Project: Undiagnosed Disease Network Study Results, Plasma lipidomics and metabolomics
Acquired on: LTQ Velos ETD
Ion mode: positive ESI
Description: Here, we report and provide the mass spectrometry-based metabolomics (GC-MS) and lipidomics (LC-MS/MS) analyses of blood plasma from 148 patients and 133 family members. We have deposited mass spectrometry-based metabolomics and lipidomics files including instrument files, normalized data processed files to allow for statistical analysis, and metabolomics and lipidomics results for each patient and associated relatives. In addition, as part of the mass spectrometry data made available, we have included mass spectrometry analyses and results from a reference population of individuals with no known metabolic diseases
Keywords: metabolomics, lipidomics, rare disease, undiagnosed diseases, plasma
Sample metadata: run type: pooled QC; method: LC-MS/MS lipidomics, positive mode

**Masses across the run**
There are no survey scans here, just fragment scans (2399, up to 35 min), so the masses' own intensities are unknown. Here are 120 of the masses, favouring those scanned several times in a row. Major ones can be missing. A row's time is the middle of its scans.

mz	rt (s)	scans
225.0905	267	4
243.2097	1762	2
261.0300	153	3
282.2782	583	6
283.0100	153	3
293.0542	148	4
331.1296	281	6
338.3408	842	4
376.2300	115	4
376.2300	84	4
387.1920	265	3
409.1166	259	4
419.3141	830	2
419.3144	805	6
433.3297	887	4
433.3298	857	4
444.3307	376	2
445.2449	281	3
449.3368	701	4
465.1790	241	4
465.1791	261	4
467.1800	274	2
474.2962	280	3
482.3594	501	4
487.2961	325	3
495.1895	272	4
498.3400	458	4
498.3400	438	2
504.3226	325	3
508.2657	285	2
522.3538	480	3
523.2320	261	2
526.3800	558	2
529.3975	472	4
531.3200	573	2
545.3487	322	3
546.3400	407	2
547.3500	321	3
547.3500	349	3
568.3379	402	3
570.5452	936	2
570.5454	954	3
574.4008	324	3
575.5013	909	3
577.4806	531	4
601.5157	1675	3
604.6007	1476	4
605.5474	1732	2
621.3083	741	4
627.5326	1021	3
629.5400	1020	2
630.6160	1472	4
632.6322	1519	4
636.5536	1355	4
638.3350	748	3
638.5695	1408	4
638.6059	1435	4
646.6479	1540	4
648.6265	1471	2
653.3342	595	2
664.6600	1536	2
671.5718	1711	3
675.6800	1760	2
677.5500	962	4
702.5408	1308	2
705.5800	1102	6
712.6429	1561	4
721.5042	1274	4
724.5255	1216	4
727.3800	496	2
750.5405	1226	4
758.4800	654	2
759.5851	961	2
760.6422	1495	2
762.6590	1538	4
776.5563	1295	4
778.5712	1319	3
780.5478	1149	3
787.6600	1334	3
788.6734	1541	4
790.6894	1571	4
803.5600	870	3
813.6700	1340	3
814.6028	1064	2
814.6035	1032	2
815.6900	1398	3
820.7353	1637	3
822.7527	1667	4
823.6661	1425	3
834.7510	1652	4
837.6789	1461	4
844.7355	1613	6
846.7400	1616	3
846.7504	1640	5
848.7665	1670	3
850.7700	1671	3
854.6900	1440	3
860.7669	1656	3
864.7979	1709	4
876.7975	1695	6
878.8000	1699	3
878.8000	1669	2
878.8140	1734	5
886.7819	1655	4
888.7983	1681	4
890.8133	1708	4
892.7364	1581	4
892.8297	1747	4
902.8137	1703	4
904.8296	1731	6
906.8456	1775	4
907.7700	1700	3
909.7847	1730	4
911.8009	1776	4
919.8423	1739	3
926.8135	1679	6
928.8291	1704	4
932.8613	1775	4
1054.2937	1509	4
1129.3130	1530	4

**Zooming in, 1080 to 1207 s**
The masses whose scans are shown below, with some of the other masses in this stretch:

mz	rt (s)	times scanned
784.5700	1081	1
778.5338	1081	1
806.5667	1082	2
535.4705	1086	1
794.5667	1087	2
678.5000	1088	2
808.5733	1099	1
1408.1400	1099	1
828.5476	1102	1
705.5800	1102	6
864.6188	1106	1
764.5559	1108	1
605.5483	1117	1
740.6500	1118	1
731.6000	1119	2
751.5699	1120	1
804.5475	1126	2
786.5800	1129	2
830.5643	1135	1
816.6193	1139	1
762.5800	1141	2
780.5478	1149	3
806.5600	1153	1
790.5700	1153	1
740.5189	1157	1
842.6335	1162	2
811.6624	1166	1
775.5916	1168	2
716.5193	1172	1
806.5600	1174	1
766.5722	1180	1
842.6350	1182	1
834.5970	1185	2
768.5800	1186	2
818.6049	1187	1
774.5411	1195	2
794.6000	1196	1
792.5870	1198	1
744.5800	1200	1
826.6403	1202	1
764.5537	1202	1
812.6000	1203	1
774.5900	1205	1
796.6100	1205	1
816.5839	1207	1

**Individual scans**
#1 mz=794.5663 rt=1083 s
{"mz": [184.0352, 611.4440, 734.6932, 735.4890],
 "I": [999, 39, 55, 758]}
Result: Ion formula probably C45H81NO8P+. A better scan would help confirm this.
Peaks: 184.0352 C8H8O5+•

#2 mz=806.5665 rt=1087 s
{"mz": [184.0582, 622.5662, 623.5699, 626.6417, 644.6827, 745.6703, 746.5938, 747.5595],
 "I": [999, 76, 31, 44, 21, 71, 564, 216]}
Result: Ion formula probably C46H81NO8P+.

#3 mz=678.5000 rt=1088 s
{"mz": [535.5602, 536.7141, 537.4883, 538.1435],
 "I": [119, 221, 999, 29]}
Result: Ion formula probably C44H69ClNO2+. A better scan would help confirm this.
Peaks: 537.4883 C37H63NO+•

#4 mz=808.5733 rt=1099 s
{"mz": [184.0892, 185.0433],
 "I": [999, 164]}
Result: Ion formula probably C46H81NO8P+. What was isolated is the M+2 isotope of that ion.

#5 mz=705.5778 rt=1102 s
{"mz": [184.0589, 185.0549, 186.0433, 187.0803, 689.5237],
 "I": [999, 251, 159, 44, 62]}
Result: Ion formula probably C40H82O7P+. A better scan would help confirm this.

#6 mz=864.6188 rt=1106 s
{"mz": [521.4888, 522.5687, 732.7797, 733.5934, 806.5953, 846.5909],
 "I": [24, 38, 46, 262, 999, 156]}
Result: Tentatively the lipid Hex2Cer 34:1;O2 (C46H87NO13, [M+H]+). What was isolated is the M+2 isotope of that ion.

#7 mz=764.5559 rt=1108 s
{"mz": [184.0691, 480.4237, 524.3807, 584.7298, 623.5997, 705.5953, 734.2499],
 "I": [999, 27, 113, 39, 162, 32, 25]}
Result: Ion formula probably C44H79NO7P+.

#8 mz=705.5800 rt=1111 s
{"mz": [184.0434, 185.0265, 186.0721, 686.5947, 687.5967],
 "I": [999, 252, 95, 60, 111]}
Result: Ion formula probably C40H82O7P+. A better scan would help confirm this.

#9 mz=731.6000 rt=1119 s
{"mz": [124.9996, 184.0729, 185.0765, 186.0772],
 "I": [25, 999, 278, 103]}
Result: SM 36:1;O2, C41H83N2O6P, [M+H]+; sphingomyelin by its class-specific fragments.
Peaks: 184.0729 C5H15NO4P+

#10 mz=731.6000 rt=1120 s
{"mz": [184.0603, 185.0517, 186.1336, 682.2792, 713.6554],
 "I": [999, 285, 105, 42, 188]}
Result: The ion is C41H84N2O6P+. A better scan would help confirm this.

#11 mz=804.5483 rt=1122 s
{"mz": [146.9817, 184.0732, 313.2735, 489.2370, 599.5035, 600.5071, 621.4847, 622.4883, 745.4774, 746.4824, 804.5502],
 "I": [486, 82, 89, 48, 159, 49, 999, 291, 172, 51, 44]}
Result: Ion C44H80NNaO8P+, likely [M+Na]+ of C44H80NO8P; structure open. Class: Glycerophospholipids.
Peaks: 146.9817 C2H5NaO4P+; 313.2735 C19H37O3+; 489.2370 C25H39NaO6P+; 599.5035 C39H67O4+; 745.4774 C41H71NaO8P+ (C3H9N lost); 804.5502 C44H80NNaO8P+ (precursor)

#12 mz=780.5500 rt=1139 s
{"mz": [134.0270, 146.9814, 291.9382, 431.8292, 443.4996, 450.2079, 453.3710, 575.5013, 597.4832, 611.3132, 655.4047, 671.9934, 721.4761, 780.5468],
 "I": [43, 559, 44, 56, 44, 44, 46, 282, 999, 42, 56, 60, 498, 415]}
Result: Ion C42H80NNaO8P+, likely [M+Na]+ of C42H80NO8P; structure open. Class: Glycerophospholipids.
Peaks: 146.9814 C2H5NaO4P+; 721.4761 C39H71NaO8P+ (C3H9N lost); 780.5468 C42H80NNaO8P+ (precursor)

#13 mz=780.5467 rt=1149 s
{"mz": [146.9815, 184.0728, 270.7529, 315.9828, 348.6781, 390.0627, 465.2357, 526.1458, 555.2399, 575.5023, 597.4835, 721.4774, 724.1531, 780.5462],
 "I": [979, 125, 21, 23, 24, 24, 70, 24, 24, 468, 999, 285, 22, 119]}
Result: Ion C42H80NNaO8P+, likely [M+Na]+ of C42H80NO8P; structure open.
Peaks: 146.9815 C2H5NaO4P+; 465.2357 C23H39NaO6P+; 721.4774 C39H71NaO8P+ (C3H9N lost); 780.5462 C42H80NNaO8P+ (precursor)

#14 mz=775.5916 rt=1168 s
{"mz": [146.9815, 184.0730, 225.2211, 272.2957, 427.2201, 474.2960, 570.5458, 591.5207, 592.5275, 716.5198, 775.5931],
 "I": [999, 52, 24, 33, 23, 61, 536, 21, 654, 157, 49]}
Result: Ion formula probably C42H84N2O8P+. A better scan would help confirm this.
Peaks: 184.0730 C5H15NO4P+; 474.2960 C24H45NO6P+; 570.5458 C35H72NO4+; 592.5275 C37H70NO4+; 716.5198 C39H75NO8P+ (C3H9N lost); 775.5931 C42H84N2O8P+ (precursor)

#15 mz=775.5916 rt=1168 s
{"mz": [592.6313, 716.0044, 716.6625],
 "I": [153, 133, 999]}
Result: Ion formula probably C42H84N2O8P+. Some main peaks are unassigned, so the spectrum may be mixed.

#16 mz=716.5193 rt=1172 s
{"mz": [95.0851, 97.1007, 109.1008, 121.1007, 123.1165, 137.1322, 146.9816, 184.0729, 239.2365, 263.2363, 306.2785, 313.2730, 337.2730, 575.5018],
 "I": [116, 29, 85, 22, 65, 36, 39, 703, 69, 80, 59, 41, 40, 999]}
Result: The ion is C39H75NO8P+. Class: Glycerophospholipids.
Peaks: 95.0851 C7H11+; 109.1008 C8H13+; 123.1165 C9H15+; 184.0729 C5H15NO4P+; 239.2365 C16H31O+; 263.2363 C18H31O+; 306.2785 C20H36NO+; 313.2730 C19H37O3+; 575.5018 C37H67O4+

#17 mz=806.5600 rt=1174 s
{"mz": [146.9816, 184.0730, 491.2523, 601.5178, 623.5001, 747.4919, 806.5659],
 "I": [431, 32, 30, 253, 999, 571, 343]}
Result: Likely the lipid PC 36:3 (C44H82NO8P, [M+Na]+).
Peaks: 146.9816 C2H5NaO4P+; 747.4919 C41H73NaO8P+ (C3H9N lost); 806.5659 C44H82NNaO8P+ (precursor)

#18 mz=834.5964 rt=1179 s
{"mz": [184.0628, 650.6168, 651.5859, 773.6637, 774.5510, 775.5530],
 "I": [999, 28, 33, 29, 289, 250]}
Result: Ion formula probably C48H85NO8P+. A better scan would help confirm this. Some main peaks are unassigned, so the spectrum may be mixed.

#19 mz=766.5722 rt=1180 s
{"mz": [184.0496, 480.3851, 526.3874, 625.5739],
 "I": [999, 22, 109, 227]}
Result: Ion formula probably C44H81NO7P+. Class: Glycerophospholipids. A better scan would help confirm this.
Peaks: 526.3874 C26H57NO7P+

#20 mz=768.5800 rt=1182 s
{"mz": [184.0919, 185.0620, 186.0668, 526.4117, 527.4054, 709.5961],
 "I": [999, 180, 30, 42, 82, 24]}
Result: Ion formula probably C44H81NO7P+. What was isolated is the M+2 isotope of that ion.

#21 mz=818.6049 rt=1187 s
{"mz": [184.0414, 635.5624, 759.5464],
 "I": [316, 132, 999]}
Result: Ion formula probably C48H85NO7P+. A better scan would help confirm this. Some main peaks are unassigned, so the spectrum may be mixed.

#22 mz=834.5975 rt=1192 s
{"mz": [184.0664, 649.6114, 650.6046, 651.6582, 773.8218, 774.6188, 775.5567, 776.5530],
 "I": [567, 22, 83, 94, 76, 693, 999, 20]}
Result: Ion formula probably C48H85NO8P+. A better scan would help confirm this.

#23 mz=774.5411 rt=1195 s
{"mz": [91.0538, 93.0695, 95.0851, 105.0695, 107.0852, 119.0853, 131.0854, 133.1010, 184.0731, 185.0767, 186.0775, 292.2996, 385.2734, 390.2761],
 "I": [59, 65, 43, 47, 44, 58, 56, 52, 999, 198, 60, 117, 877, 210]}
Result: The ion is C45H77NO7P+. Class: Glycerophospholipids.
Peaks: 91.0538 C7H7+; 93.0695 C7H9+; 95.0851 C7H11+; 105.0695 C8H9+; 107.0852 C8H11+; 119.0853 C9H11+; 131.0854 C10H11+; 133.1010 C10H13+; 184.0731 C5H15NO4P+; 292.2996 C20H38N+; 385.2734 C25H37O3+; 390.2761 C20H41NO4P+

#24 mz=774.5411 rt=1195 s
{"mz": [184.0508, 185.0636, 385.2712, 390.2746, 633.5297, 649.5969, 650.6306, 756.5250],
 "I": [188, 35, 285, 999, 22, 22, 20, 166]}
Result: Ion formula probably C45H77NO7P+. A better scan would help confirm this.
Peaks: 390.2746 C20H41NO4P+

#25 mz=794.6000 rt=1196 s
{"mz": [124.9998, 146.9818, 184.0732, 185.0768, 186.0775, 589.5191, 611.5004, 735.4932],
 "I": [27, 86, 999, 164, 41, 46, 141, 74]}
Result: Ion formula probably C46H85NO7P+.
Peaks: 184.0732 C5H15NO4P+; 589.5191 C38H69O4+

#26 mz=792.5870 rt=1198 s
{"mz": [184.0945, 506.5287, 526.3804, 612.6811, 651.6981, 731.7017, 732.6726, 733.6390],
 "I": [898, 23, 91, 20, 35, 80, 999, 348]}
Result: Ion formula probably C46H83NO7P+. A better scan would help confirm this. Some main peaks are unassigned, so the spectrum may be mixed.

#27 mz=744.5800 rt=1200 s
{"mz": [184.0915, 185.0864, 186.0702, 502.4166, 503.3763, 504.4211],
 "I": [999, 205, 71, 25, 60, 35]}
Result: Ion formula probably C42H81NO7P+. What was isolated is the M+2 isotope of that ion.

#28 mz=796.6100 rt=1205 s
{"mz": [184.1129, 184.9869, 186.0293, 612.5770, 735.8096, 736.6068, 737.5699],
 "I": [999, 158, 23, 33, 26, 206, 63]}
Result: Ion formula probably C46H85NO7P+. What was isolated is the M+2 isotope of that ion.

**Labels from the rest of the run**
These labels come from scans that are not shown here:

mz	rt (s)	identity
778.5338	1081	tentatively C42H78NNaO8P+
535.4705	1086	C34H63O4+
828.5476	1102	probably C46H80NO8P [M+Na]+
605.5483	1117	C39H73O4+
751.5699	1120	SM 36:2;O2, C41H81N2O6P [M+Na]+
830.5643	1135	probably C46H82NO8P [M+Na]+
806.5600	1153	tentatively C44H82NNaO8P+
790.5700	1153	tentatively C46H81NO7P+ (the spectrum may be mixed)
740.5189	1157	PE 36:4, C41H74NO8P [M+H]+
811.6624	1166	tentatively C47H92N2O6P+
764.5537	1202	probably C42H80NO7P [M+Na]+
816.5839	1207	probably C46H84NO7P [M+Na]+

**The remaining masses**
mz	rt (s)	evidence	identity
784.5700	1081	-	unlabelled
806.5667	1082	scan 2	tentatively C46H81NO8P+
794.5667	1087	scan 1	tentatively C45H81NO8P+
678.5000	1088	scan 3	tentatively C44H69ClNO2+
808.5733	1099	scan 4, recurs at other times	perhaps an isotope peak of C46H81NO8P+ (perhaps background, or a peak's tail)
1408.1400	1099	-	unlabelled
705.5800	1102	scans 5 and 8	tentatively C40H82O7P+
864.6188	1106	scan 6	perhaps an isotope peak of C46H88NO13+
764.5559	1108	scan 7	tentatively C44H79NO7P+
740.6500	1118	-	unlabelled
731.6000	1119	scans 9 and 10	SM 36:1;O2, C41H83N2O6P [M+H]+
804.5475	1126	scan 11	probably C44H80NO8P [M+Na]+
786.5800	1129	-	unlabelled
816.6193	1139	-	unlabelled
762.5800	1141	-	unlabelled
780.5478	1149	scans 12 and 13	probably C42H80NO8P [M+Na]+
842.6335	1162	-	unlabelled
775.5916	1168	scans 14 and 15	tentatively C42H84N2O8P+
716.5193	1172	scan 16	C39H75NO8P+
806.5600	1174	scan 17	likely PC 36:3, C44H82NO8P [M+Na]+
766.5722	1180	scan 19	tentatively C44H81NO7P+
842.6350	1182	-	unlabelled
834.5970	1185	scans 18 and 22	tentatively C48H85NO8P+ (the spectrum may be mixed)
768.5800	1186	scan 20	perhaps an isotope peak of C44H81NO7P+
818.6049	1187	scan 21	tentatively C48H85NO7P+ (the spectrum may be mixed)
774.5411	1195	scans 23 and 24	C45H77NO7P+
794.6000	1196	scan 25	tentatively C46H85NO7P+
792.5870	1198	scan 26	tentatively C46H83NO7P+ (the spectrum may be mixed)
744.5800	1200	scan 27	perhaps an isotope peak of C42H81NO7P+
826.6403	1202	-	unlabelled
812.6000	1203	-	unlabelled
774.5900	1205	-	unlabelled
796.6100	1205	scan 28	perhaps an isotope peak of C46H85NO7P+